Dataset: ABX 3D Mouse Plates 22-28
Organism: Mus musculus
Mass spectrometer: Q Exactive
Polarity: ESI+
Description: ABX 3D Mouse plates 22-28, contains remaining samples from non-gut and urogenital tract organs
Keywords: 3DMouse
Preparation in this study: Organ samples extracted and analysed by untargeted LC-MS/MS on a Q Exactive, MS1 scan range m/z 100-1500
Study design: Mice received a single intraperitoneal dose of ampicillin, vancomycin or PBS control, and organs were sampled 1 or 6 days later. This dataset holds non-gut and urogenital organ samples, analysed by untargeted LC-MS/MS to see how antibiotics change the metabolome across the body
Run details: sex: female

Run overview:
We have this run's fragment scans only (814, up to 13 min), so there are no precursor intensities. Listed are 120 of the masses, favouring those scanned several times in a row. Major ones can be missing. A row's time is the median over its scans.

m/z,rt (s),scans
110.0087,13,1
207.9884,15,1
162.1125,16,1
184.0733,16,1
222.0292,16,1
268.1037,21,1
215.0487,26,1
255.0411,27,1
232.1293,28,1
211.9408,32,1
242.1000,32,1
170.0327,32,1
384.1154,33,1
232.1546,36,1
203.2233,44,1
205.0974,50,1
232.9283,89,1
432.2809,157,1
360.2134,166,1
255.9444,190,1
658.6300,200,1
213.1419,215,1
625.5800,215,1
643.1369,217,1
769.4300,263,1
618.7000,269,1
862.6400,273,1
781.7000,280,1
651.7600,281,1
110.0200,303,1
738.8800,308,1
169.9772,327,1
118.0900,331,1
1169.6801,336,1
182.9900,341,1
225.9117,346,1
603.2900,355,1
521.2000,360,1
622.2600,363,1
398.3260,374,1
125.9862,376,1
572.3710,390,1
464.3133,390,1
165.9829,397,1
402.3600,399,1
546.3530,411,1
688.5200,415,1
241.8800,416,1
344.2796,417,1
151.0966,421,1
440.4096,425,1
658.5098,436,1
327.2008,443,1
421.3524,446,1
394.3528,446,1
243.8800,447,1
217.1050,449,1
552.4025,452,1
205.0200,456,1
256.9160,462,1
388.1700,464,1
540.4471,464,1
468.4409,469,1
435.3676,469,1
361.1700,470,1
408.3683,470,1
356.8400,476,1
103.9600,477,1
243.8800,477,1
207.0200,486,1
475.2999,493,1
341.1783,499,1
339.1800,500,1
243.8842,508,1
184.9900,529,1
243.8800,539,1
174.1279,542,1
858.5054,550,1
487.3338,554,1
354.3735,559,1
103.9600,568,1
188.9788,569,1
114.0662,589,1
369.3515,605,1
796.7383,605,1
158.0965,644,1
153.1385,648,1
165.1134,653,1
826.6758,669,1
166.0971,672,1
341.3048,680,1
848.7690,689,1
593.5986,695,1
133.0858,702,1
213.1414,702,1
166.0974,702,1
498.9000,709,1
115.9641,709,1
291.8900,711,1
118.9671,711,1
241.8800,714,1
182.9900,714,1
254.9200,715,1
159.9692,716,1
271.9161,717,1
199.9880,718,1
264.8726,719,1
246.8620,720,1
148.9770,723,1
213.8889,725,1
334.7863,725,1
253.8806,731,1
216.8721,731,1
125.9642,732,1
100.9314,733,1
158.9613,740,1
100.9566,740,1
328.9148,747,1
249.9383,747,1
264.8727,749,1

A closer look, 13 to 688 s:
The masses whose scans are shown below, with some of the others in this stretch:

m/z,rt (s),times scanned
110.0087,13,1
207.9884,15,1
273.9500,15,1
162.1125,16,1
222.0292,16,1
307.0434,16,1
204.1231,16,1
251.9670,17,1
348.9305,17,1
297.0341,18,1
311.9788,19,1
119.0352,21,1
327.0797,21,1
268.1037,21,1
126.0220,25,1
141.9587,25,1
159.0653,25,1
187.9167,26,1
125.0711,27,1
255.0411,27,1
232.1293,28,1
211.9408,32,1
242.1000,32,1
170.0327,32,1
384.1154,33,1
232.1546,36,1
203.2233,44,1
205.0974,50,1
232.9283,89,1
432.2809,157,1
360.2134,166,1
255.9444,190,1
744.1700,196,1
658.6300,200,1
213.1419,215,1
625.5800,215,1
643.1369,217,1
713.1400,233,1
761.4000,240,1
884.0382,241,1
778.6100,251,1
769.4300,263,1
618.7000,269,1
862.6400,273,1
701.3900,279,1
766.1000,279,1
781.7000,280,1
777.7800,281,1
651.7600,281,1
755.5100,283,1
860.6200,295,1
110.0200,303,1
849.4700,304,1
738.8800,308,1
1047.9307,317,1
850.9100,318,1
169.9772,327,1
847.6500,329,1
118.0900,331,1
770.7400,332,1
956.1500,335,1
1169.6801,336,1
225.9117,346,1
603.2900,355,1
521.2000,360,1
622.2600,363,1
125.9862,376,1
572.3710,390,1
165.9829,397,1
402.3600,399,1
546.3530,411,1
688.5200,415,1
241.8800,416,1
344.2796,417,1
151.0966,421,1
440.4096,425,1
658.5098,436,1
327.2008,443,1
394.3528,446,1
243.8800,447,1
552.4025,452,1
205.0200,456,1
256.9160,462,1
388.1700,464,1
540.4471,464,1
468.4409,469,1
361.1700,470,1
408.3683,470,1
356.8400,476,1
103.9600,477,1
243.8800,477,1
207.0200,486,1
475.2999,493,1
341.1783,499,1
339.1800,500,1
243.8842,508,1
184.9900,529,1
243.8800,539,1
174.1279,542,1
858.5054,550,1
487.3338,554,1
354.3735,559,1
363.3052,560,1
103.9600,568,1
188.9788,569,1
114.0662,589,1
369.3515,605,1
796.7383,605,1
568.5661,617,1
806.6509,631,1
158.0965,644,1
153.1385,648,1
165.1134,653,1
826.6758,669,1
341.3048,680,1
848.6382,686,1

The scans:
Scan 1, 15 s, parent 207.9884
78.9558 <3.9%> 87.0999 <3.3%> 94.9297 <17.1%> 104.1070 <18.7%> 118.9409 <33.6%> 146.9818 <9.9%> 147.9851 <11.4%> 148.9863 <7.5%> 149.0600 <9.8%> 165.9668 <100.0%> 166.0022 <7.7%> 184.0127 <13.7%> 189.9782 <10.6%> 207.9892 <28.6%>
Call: Reads as inorganic or metal-containing ion. (p = 0.80)

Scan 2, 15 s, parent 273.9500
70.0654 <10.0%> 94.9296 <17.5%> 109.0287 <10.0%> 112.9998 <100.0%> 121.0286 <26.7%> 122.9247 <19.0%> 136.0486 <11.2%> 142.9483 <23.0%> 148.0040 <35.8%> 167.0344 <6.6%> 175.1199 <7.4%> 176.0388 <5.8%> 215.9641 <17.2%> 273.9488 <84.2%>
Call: Reads as inorganic or metal-containing ion. A better scan would help confirm this. (p = 0.76)

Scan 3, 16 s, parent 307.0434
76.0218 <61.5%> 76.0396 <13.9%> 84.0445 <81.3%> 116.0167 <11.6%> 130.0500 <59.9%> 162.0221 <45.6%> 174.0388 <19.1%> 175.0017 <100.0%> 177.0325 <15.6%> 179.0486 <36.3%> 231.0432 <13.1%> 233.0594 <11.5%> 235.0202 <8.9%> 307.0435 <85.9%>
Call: Losses from the precursor: C5H8O4 to 175.0017. Fragments with one fitting formula: 130.0500 C5H8NO3+, 84.0445 C4H6NO+, 76.0396 C2H6NO2+. Possible markers: 84.0445 (glutamate or glutamine fragment).

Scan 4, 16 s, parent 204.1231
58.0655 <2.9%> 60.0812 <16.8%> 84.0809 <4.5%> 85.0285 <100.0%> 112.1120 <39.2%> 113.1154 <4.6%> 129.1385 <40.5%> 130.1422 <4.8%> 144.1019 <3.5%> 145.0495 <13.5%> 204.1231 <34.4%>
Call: [M]+ of C9H18NO4; a weak lead is Acetylcarnitine, CC(=O)OC(CC(=O)O)C[N+](C)(C)C or something close to it. (p = 0.70).
Fragment ions: 60.0812: C3H10N+ | 84.0809: C5H10N+ | 85.0285: C4H5O2+ | 112.1120: C7H14N+ | 145.0495: C6H9O4+ | 204.1231: precursor

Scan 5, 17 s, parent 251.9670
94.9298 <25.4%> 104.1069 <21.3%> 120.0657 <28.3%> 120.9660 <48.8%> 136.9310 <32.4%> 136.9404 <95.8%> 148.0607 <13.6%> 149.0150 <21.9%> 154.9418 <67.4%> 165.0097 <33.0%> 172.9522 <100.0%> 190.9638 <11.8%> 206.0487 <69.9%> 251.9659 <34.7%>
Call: Unknown.

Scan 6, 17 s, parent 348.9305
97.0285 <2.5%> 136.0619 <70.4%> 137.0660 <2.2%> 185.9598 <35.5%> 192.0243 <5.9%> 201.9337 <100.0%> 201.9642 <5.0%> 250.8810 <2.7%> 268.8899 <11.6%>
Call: Reads as inorganic or metal-containing ion. (p = 0.80)

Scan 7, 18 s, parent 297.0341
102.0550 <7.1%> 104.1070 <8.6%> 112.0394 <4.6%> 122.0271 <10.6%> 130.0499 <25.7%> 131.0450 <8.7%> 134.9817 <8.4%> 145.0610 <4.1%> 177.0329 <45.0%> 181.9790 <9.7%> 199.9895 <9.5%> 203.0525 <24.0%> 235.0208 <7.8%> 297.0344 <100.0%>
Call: Tentative composition C7H15NaO9P+. This ion alone may not settle the call.

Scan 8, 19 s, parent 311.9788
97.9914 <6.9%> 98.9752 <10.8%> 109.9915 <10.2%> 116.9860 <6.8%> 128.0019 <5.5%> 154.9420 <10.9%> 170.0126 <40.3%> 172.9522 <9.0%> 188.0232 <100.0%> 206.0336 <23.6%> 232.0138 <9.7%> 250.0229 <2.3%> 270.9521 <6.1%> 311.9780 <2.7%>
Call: Reads as metal adduct ion. (p = 0.59)

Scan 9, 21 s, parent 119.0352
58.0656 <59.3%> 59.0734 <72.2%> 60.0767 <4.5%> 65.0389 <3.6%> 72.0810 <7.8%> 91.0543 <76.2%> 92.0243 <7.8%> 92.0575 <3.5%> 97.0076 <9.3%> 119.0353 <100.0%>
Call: Composition C5H3N4+; not identified further. This ion alone may not settle the call.

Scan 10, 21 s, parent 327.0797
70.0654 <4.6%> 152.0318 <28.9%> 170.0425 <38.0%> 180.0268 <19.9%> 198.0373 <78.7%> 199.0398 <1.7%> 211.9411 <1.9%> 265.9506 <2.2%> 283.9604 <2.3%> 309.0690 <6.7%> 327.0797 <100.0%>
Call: [M+Na]+ of C11H16N2O8; probably spaglumic acid, CC(=O)NC(CC(=O)O)C(=O)NC(CCC(=O)O)C(=O)O or a near isomer. (p = 0.83). Likely class: Carboxylic acids and derivatives.
Fragment ions: 70.0654: C4H8N+ | 152.0318: C5H7NNaO3+ | 170.0425: C5H9NNaO4+ | 180.0268: C6H7NNaO4+ | 198.0373: C6H9NNaO5+ | 309.0690: C11H14N2NaO7+ | 327.0797: precursor

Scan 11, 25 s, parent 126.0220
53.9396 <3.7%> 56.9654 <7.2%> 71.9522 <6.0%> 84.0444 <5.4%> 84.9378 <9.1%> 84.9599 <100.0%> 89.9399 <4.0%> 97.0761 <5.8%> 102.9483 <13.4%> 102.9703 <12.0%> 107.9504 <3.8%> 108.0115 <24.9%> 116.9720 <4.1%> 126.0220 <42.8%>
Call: Best structure, with high confidence: Taurine, NCCS(=O)(=O)O (C2H7NO3S, [M+H]+). Some main peaks are unassigned, so the spectrum may be mixed.

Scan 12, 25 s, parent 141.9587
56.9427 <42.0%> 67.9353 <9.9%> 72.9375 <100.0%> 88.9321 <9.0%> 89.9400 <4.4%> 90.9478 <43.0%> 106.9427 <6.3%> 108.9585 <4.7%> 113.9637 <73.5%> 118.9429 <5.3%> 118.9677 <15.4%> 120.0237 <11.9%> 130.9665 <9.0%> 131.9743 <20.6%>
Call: Reads as inorganic or metal-containing ion. (p = 0.80)

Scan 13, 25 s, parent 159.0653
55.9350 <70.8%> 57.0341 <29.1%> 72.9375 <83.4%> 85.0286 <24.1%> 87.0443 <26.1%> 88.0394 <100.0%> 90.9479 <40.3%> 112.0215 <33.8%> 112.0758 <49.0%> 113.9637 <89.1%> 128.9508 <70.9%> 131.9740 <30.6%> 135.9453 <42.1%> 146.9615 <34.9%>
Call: Tentative composition C7H11O4+. A better scan would help confirm this. Some main peaks are unassigned, so the spectrum may be mixed.

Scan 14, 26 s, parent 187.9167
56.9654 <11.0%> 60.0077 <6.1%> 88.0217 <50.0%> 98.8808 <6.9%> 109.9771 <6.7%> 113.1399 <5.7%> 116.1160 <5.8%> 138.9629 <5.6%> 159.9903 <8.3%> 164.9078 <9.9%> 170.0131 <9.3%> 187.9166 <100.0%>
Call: Reads as inorganic or metal-containing ion. A better scan would help confirm this. (p = 0.78)

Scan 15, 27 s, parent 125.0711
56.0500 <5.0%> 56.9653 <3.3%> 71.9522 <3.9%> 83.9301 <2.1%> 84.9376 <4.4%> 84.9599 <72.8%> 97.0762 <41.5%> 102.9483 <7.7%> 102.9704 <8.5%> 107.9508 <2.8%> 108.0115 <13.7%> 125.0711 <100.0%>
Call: C6H9N2O+; most likely C6H8N2O as [M+H]+. No structure assigned.

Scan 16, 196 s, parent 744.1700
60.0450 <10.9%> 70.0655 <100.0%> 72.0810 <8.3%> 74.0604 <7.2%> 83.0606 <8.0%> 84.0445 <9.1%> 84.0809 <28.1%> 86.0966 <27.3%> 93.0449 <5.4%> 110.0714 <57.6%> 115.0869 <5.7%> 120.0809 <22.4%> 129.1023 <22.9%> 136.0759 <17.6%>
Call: Fragments with one fitting formula: 136.0759 C8H10NO+, 129.1023 C6H13N2O+, 120.0809 C8H10N+, 115.0869 C5H11N2O+, 110.0714 C5H8N3+, 93.0449 C5H5N2+, 86.0966 C5H12N+, 84.0809 C5H10N+, 84.0445 C4H6NO+, 83.0606 C4H7N2+, 74.0604 C3H8NO+, 72.0810 C4H10N+, 70.0655 C4H8N+, 60.0450 C2H6NO+. Possible markers: 136.0759 (tyrosine immonium), 120.0809 (phenylalanine immonium), 110.0714 (histidine immonium).

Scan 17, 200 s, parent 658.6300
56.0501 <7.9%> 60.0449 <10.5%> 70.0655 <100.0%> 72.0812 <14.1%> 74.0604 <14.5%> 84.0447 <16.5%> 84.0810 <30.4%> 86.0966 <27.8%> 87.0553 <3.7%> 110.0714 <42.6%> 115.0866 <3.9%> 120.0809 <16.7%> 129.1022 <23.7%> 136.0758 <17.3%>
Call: Fragments with one fitting formula: 136.0758 C8H10NO+, 129.1022 C6H13N2O+, 120.0809 C8H10N+, 110.0714 C5H8N3+, 86.0966 C5H12N+, 84.0810 C5H10N+, 84.0447 C4H6NO+, 74.0604 C3H8NO+, 72.0812 C4H10N+, 70.0655 C4H8N+, 60.0449 C2H6NO+, 56.0501 C3H6N+. Possible markers: 136.0758 (tyrosine immonium), 120.0809 (phenylalanine immonium), 110.0714 (histidine immonium).

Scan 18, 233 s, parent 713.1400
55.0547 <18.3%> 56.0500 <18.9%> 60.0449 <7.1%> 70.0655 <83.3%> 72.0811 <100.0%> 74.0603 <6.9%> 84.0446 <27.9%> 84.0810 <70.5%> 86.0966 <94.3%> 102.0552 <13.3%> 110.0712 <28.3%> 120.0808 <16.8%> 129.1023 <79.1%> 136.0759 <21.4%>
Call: Fragments with one fitting formula: 136.0759 C8H10NO+, 129.1023 C6H13N2O+, 120.0808 C8H10N+, 110.0712 C5H8N3+, 102.0552 C4H8NO2+, 86.0966 C5H12N+, 84.0810 C5H10N+, 84.0446 C4H6NO+, 74.0603 C3H8NO+, 72.0811 C4H10N+, 70.0655 C4H8N+, 60.0449 C2H6NO+, 56.0500 C3H6N+, 55.0547 C4H7+. Possible markers: 136.0759 (tyrosine immonium), 120.0808 (phenylalanine immonium), 110.0712 (histidine immonium).

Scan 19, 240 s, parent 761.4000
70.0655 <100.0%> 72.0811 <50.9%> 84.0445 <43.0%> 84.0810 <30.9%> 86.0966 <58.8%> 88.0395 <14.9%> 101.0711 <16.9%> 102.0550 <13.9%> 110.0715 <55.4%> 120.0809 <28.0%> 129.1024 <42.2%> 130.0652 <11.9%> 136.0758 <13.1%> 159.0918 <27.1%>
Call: Fragments with one fitting formula: 159.0918 C10H11N2+, 136.0758 C8H10NO+, 130.0652 C9H8N+, 129.1024 C6H13N2O+, 120.0809 C8H10N+, 110.0715 C5H8N3+, 102.0550 C4H8NO2+, 101.0711 C4H9N2O+, 88.0395 C3H6NO2+, 86.0966 C5H12N+, 84.0810 C5H10N+, 84.0445 C4H6NO+, 72.0811 C4H10N+, 70.0655 C4H8N+. Possible markers: 159.0918 (tryptophan immonium), 120.0809 (phenylalanine immonium), 110.0715 (histidine immonium).

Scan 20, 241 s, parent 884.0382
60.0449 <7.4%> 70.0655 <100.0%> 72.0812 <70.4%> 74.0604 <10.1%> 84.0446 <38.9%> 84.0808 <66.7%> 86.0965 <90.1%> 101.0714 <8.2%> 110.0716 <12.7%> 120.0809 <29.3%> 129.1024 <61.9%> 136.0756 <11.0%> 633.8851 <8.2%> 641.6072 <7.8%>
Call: Fragments with one fitting formula: 136.0756 C8H10NO+, 129.1024 C6H13N2O+, 120.0809 C8H10N+, 110.0716 C5H8N3+, 101.0714 C4H9N2O+, 86.0965 C5H12N+, 84.0808 C5H10N+, 84.0446 C4H6NO+, 74.0604 C3H8NO+, 72.0812 C4H10N+, 70.0655 C4H8N+, 60.0449 C2H6NO+. Possible markers: 120.0809 (phenylalanine immonium), 86.0965 (leucine or isoleucine immonium), 84.0808 (lysine or pipecolate immonium).

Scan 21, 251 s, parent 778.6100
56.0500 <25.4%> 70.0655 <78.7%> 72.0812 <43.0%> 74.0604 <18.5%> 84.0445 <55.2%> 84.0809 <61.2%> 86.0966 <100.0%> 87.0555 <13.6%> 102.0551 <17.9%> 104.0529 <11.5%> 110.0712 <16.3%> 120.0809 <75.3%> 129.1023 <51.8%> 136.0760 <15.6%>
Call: Fragments with one fitting formula: 136.0760 C8H10NO+, 129.1023 C6H13N2O+, 120.0809 C8H10N+, 110.0712 C5H8N3+, 102.0551 C4H8NO2+, 87.0555 C3H7N2O+, 86.0966 C5H12N+, 84.0809 C5H10N+, 84.0445 C4H6NO+, 74.0604 C3H8NO+, 72.0812 C4H10N+, 70.0655 C4H8N+, 56.0500 C3H6N+. Possible markers: 136.0760 (tyrosine immonium), 120.0809 (phenylalanine immonium), 110.0712 (histidine immonium).

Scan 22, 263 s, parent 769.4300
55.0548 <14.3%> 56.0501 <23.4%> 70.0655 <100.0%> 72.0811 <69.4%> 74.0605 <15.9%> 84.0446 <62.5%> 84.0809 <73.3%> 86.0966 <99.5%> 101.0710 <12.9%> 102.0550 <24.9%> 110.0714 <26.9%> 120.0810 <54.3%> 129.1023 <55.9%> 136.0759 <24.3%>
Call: Fragments with one fitting formula: 136.0759 C8H10NO+, 129.1023 C6H13N2O+, 120.0810 C8H10N+, 110.0714 C5H8N3+, 102.0550 C4H8NO2+, 101.0710 C4H9N2O+, 86.0966 C5H12N+, 84.0809 C5H10N+, 84.0446 C4H6NO+, 74.0605 C3H8NO+, 72.0811 C4H10N+, 70.0655 C4H8N+, 56.0501 C3H6N+, 55.0548 C4H7+. Possible markers: 136.0759 (tyrosine immonium), 120.0810 (phenylalanine immonium), 110.0714 (histidine immonium).

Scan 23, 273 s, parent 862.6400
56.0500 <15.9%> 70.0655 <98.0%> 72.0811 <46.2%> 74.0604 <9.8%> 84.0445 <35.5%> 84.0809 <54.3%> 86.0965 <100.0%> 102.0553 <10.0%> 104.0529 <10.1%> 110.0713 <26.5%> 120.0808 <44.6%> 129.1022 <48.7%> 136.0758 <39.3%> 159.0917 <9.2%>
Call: Fragments with one fitting formula: 159.0917 C10H11N2+, 136.0758 C8H10NO+, 129.1022 C6H13N2O+, 120.0808 C8H10N+, 110.0713 C5H8N3+, 102.0553 C4H8NO2+, 86.0965 C5H12N+, 84.0809 C5H10N+, 84.0445 C4H6NO+, 74.0604 C3H8NO+, 72.0811 C4H10N+, 70.0655 C4H8N+, 56.0500 C3H6N+. Possible markers: 136.0758 (tyrosine immonium), 120.0808 (phenylalanine immonium), 110.0713 (histidine immonium).

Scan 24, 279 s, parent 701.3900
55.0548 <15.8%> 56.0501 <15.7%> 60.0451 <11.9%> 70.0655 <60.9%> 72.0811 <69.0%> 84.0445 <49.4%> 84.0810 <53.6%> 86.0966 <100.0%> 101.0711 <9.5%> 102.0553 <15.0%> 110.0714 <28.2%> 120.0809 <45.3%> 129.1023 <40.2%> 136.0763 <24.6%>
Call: Candidate ion formulas, none certain: C41H54FN4O3S+, score 0.24. Fragments with one fitting formula: 136.0763 C8H10NO+, 129.1023 C6H13N2O+, 120.0809 C8H10N+, 110.0714 C5H8N3+, 102.0553 C4H8NO2+, 101.0711 C4H9N2O+, 86.0966 C5H12N+, 84.0810 C5H10N+, 84.0445 C4H6NO+, 72.0811 C4H10N+, 70.0655 C4H8N+, 56.0501 C3H6N+. Possible markers: 136.0763 (tyrosine immonium), 120.0809 (phenylalanine immonium), 110.0714 (histidine immonium).

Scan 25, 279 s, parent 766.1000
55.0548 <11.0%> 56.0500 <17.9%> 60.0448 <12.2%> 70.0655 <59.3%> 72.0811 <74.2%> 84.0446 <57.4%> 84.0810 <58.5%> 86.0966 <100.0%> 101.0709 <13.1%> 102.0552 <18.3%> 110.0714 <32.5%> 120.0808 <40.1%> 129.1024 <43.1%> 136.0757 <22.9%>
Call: Fragments with one fitting formula: 136.0757 C8H10NO+, 129.1024 C6H13N2O+, 120.0808 C8H10N+, 110.0714 C5H8N3+, 102.0552 C4H8NO2+, 101.0709 C4H9N2O+, 86.0966 C5H12N+, 84.0810 C5H10N+, 84.0446 C4H6NO+, 72.0811 C4H10N+, 70.0655 C4H8N+, 60.0448 C2H6NO+, 56.0500 C3H6N+, 55.0548 C4H7+. Possible markers: 136.0757 (tyrosine immonium), 120.0808 (phenylalanine immonium), 110.0714 (histidine immonium).

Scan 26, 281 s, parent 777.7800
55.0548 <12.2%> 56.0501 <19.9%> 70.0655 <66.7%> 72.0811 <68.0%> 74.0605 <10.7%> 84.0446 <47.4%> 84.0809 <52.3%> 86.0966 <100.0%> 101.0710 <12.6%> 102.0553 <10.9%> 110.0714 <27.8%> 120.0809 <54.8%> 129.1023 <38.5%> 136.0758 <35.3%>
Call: Fragments with one fitting formula: 136.0758 C8H10NO+, 129.1023 C6H13N2O+, 120.0809 C8H10N+, 110.0714 C5H8N3+, 102.0553 C4H8NO2+, 101.0710 C4H9N2O+, 86.0966 C5H12N+, 84.0809 C5H10N+, 84.0446 C4H6NO+, 74.0605 C3H8NO+, 72.0811 C4H10N+, 70.0655 C4H8N+, 56.0501 C3H6N+, 55.0548 C4H7+. Possible markers: 136.0758 (tyrosine immonium), 120.0809 (phenylalanine immonium), 110.0714 (histidine immonium).

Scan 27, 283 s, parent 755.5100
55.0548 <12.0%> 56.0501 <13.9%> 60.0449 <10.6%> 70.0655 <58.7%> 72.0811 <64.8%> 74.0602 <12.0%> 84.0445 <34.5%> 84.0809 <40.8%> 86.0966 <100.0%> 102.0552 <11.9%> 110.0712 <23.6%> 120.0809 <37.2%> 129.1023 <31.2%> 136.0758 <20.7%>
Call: Fragments with one fitting formula: 136.0758 C8H10NO+, 129.1023 C6H13N2O+, 120.0809 C8H10N+, 110.0712 C5H8N3+, 102.0552 C4H8NO2+, 86.0966 C5H12N+, 84.0809 C5H10N+, 84.0445 C4H6NO+, 74.0602 C3H8NO+, 72.0811 C4H10N+, 70.0655 C4H8N+, 60.0449 C2H6NO+, 56.0501 C3H6N+, 55.0548 C4H7+. Possible markers: 136.0758 (tyrosine immonium), 120.0809 (phenylalanine immonium), 110.0712 (histidine immonium).

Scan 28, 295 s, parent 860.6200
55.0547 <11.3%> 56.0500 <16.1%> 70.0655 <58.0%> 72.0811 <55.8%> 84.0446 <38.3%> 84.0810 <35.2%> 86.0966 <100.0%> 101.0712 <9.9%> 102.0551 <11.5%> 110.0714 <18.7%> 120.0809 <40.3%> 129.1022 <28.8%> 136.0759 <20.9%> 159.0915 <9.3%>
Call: Fragments with one fitting formula: 159.0915 C10H11N2+, 136.0759 C8H10NO+, 129.1022 C6H13N2O+, 120.0809 C8H10N+, 110.0714 C5H8N3+, 102.0551 C4H8NO2+, 101.0712 C4H9N2O+, 86.0966 C5H12N+, 84.0810 C5H10N+, 84.0446 C4H6NO+, 72.0811 C4H10N+, 70.0655 C4H8N+, 56.0500 C3H6N+, 55.0547 C4H7+. Possible markers: 136.0759 (tyrosine immonium), 120.0809 (phenylalanine immonium), 110.0714 (histidine immonium).

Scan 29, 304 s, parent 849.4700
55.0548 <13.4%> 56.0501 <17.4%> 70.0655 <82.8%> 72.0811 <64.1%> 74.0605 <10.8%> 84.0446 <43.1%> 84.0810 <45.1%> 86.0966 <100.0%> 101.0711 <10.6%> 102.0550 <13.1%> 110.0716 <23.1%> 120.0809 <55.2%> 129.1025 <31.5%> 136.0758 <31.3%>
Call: Fragments with one fitting formula: 136.0758 C8H10NO+, 129.1025 C6H13N2O+, 120.0809 C8H10N+, 110.0716 C5H8N3+, 102.0550 C4H8NO2+, 101.0711 C4H9N2O+, 86.0966 C5H12N+, 84.0810 C5H10N+, 84.0446 C4H6NO+, 74.0605 C3H8NO+, 72.0811 C4H10N+, 70.0655 C4H8N+, 56.0501 C3H6N+, 55.0548 C4H7+. Possible markers: 136.0758 (tyrosine immonium), 120.0809 (phenylalanine immonium), 110.0716 (histidine immonium).

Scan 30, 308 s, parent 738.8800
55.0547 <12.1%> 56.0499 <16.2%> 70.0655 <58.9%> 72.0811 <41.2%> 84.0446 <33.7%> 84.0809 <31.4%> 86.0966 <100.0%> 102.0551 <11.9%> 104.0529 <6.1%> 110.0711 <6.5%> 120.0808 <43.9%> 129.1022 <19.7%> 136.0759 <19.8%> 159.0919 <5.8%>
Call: Fragments with one fitting formula: 159.0919 C10H11N2+, 136.0759 C8H10NO+, 129.1022 C6H13N2O+, 120.0808 C8H10N+, 110.0711 C5H8N3+, 102.0551 C4H8NO2+, 86.0966 C5H12N+, 84.0809 C5H10N+, 84.0446 C4H6NO+, 72.0811 C4H10N+, 70.0655 C4H8N+, 56.0499 C3H6N+, 55.0547 C4H7+. Possible markers: 136.0759 (tyrosine immonium), 120.0808 (phenylalanine immonium), 86.0966 (leucine or isoleucine immonium).

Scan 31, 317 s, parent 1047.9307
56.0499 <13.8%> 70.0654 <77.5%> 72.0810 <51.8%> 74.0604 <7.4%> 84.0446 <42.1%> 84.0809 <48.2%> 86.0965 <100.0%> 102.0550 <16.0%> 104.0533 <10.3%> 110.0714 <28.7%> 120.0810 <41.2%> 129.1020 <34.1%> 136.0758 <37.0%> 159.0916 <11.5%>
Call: Fragments with one fitting formula: 159.0916 C10H11N2+, 136.0758 C8H10NO+, 129.1020 C6H13N2O+, 120.0810 C8H10N+, 110.0714 C5H8N3+, 102.0550 C4H8NO2+, 86.0965 C5H12N+, 84.0809 C5H10N+, 84.0446 C4H6NO+, 74.0604 C3H8NO+, 72.0810 C4H10N+, 70.0654 C4H8N+, 56.0499 C3H6N+. Possible markers: 136.0758 (tyrosine immonium), 120.0810 (phenylalanine immonium), 110.0714 (histidine immonium).

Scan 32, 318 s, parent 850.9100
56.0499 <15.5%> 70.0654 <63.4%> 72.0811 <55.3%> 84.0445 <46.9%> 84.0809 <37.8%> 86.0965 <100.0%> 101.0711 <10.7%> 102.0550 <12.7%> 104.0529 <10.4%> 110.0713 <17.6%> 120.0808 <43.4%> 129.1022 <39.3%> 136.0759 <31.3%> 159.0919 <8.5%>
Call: Fragments with one fitting formula: 159.0919 C10H11N2+, 136.0759 C8H10NO+, 129.1022 C6H13N2O+, 120.0808 C8H10N+, 110.0713 C5H8N3+, 102.0550 C4H8NO2+, 101.0711 C4H9N2O+, 86.0965 C5H12N+, 84.0809 C5H10N+, 84.0445 C4H6NO+, 72.0811 C4H10N+, 70.0654 C4H8N+, 56.0499 C3H6N+. Possible markers: 136.0759 (tyrosine immonium), 120.0808 (phenylalanine immonium), 110.0713 (histidine immonium).

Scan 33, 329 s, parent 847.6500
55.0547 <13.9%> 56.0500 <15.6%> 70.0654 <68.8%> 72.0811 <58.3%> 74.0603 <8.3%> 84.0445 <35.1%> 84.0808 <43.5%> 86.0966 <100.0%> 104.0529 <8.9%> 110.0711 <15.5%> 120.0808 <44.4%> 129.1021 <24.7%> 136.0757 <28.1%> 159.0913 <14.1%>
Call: Fragments with one fitting formula: 159.0913 C10H11N2+, 136.0757 C8H10NO+, 129.1021 C6H13N2O+, 120.0808 C8H10N+, 110.0711 C5H8N3+, 86.0966 C5H12N+, 84.0808 C5H10N+, 84.0445 C4H6NO+, 74.0603 C3H8NO+, 72.0811 C4H10N+, 70.0654 C4H8N+, 56.0500 C3H6N+, 55.0547 C4H7+. Possible markers: 136.0757 (tyrosine immonium), 120.0808 (phenylalanine immonium), 110.0711 (histidine immonium).

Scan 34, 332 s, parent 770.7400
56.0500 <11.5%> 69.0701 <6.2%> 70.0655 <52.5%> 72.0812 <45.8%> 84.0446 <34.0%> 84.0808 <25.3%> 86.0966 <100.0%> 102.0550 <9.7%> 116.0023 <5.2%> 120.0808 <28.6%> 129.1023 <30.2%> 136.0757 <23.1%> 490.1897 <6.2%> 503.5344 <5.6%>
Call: Fragments with one fitting formula: 136.0757 C8H10NO+, 129.1023 C6H13N2O+, 120.0808 C8H10N+, 102.0550 C4H8NO2+, 86.0966 C5H12N+, 84.0808 C5H10N+, 84.0446 C4H6NO+, 72.0812 C4H10N+, 70.0655 C4H8N+, 69.0701 C5H9+, 56.0500 C3H6N+. Possible markers: 136.0757 (tyrosine immonium), 120.0808 (phenylalanine immonium), 86.0966 (leucine or isoleucine immonium).

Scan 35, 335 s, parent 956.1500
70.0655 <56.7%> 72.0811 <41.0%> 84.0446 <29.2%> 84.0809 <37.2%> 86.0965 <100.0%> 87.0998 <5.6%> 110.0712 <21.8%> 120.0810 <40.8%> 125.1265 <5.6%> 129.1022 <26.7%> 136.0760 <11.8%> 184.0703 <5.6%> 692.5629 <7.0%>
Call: Fragments with one fitting formula: 136.0760 C8H10NO+, 129.1022 C6H13N2O+, 120.0810 C8H10N+, 110.0712 C5H8N3+, 86.0965 C5H12N+, 84.0809 C5H10N+, 84.0446 C4H6NO+, 72.0811 C4H10N+, 70.0655 C4H8N+. Possible markers: 120.0810 (phenylalanine immonium), 110.0712 (histidine immonium), 84.0809 (lysine or pipecolate immonium).

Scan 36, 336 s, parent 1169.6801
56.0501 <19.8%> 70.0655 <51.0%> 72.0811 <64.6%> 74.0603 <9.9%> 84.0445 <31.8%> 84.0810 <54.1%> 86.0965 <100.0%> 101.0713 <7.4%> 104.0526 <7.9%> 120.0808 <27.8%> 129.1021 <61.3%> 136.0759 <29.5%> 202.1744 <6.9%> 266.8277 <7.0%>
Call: Fragments with one fitting formula: 136.0759 C8H10NO+, 129.1021 C6H13N2O+, 120.0808 C8H10N+, 101.0713 C4H9N2O+, 86.0965 C5H12N+, 84.0810 C5H10N+, 84.0445 C4H6NO+, 74.0603 C3H8NO+, 72.0811 C4H10N+, 70.0655 C4H8N+. Possible markers: 136.0759 (tyrosine immonium), 120.0808 (phenylalanine immonium), 86.0965 (leucine or isoleucine immonium).

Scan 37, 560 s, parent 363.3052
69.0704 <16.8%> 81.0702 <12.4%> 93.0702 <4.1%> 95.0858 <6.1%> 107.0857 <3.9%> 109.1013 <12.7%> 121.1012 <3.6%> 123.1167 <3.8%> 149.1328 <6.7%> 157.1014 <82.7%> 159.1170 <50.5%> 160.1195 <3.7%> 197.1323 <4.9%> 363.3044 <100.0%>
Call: Candidate ion formulas, none certain: C27H39+, score 0.78. Assuming C27H39+: fragments: 197.1323 C15H17+, 159.1170 C12H15+, 157.1014 C12H13+, 149.1328 C11H17+, 123.1167 C9H15+, 121.1012 C9H13+, 109.1013 C8H13+, 107.0857 C8H11+, 95.0858 C7H11+, 93.0702 C7H9+, 81.0702 C6H9+, 69.0704 C5H9+.

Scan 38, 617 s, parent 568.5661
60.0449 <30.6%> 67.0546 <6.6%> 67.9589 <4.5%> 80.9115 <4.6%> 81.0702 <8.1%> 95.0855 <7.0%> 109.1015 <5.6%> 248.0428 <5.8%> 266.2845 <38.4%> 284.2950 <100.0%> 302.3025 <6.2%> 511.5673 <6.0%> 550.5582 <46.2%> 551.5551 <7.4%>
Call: A weak lead: Cer 36:0;O2, C36H73NO3, [M+H]+. (p = 0.67).
Fragment ions: 60.0449: C2H6NO+ | 67.0546: C5H7+ | 81.0702: C6H9+ | 95.0855: C7H11+ | 109.1015: C8H13+ | 266.2845: C18H36N+ | 284.2950: C18H38NO+

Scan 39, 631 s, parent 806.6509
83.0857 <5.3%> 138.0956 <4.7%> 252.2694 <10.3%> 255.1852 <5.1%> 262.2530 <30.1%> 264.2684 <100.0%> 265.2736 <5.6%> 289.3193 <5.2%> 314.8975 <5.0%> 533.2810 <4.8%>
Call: Likely the lipid HexCer 42:4;O2 (C48H87NO8, [M+H]+). (p = 0.72).
Fragment ions: 83.0857: C6H11+ | 252.2694: C17H34N+ | 262.2530: C18H32N+ | 264.2684: C18H34N+

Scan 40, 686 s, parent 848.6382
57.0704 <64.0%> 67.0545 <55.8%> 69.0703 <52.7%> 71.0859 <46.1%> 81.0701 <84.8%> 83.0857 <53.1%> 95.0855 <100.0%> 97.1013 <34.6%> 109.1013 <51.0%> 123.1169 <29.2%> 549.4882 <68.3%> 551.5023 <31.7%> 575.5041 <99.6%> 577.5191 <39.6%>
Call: Fragments with one fitting formula: 123.1169 C9H15+, 109.1013 C8H13+, 97.1013 C7H13+, 95.0855 C7H11+, 83.0857 C6H11+, 81.0701 C6H9+, 71.0859 C5H11+, 69.0703 C5H9+, 67.0545 C5H7+, 57.0704 C4H9+.

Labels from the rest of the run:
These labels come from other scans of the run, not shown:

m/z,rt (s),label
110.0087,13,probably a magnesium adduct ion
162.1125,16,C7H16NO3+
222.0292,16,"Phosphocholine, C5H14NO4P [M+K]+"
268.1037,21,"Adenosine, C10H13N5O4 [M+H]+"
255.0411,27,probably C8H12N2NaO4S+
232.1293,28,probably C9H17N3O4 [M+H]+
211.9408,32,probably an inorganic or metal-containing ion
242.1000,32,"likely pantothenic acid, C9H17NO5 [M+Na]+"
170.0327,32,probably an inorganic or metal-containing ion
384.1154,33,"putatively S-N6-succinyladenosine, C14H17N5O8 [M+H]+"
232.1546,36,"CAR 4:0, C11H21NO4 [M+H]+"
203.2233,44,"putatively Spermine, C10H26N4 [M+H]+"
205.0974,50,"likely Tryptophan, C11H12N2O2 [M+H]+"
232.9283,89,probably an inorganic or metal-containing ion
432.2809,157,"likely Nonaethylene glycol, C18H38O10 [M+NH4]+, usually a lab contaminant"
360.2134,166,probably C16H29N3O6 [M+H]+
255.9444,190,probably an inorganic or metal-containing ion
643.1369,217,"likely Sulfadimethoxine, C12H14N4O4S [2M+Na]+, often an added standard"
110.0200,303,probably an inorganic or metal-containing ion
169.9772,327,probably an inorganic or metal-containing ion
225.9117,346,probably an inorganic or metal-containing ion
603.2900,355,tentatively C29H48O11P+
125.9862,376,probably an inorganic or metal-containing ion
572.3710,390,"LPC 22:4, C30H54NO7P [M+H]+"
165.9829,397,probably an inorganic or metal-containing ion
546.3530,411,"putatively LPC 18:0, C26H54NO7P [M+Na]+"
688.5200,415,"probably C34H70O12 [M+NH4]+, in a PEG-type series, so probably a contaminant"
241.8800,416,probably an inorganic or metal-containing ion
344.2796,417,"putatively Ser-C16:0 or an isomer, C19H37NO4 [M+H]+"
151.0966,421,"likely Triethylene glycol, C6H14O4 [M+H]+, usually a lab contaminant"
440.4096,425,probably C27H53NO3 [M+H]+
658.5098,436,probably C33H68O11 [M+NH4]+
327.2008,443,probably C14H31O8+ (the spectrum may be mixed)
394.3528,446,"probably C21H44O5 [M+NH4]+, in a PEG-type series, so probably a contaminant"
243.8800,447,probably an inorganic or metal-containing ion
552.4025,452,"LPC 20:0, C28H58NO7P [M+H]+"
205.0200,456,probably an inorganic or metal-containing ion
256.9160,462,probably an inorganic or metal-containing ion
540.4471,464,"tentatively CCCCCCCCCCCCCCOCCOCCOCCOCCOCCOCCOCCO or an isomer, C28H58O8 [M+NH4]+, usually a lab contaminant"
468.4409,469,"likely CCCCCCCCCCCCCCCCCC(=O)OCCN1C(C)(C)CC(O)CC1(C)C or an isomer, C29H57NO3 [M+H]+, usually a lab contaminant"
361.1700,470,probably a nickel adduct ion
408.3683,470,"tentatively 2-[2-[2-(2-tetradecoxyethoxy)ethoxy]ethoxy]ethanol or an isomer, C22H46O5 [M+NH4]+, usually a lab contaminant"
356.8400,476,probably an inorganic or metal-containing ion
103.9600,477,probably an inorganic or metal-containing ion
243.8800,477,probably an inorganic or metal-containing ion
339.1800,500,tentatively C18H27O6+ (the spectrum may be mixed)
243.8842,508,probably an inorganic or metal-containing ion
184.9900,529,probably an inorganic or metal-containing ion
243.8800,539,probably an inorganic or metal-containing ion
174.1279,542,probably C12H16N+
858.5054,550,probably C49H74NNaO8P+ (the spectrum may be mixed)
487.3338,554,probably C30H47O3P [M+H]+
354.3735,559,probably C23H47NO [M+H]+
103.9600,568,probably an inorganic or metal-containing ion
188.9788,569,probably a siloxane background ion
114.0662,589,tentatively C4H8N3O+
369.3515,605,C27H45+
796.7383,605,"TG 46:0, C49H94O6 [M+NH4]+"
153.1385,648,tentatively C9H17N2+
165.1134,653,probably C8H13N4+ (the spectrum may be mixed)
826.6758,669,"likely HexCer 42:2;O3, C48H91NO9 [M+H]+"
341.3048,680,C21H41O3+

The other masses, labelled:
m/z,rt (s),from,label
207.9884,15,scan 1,probably an inorganic or metal-containing ion
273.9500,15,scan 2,probably an inorganic or metal-containing ion
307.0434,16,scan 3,unknown
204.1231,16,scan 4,"tentatively Acetylcarnitine or an isomer, C9H18NO4 [M]+"
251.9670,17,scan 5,unknown
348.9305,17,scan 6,probably an inorganic or metal-containing ion
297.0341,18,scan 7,tentatively C7H15NaO9P+
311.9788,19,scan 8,probably a metal adduct ion
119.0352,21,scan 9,probably C5H3N4+
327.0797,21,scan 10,"likely spaglumic acid or an isomer, C11H16N2O8 [M+Na]+"
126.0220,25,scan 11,"likely Taurine, C2H7NO3S [M+H]+ (the spectrum may be mixed)"
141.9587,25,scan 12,probably an inorganic or metal-containing ion
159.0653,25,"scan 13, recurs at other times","tentatively C7H11O4+ (the spectrum may be mixed) (perhaps background, or a peak's tail)"
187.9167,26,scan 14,probably an inorganic or metal-containing ion
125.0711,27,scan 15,probably C6H8N2O [M+H]+
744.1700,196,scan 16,unknown
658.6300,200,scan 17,unknown
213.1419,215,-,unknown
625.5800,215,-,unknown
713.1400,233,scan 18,unknown
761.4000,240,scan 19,unknown
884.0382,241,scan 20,unknown
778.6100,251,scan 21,unknown
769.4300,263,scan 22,unknown
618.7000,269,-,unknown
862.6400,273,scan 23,unknown
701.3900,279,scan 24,unknown
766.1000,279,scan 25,unknown
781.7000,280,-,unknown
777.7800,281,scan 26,unknown
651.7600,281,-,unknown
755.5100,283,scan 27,unknown
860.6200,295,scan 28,unknown
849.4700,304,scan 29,unknown
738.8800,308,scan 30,unknown
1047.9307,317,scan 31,unknown
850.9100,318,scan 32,unknown
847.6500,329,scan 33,unknown
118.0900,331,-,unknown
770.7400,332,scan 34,unknown
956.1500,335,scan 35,unknown
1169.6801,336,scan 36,unknown
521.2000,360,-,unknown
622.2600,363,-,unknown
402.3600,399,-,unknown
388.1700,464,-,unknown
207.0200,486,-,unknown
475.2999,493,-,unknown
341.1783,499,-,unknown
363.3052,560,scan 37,unknown
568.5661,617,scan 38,"tentatively Cer 36:0;O2, C36H73NO3 [M+H]+"
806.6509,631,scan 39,"likely HexCer 42:4;O2, C48H87NO8 [M+H]+"
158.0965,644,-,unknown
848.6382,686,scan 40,unknown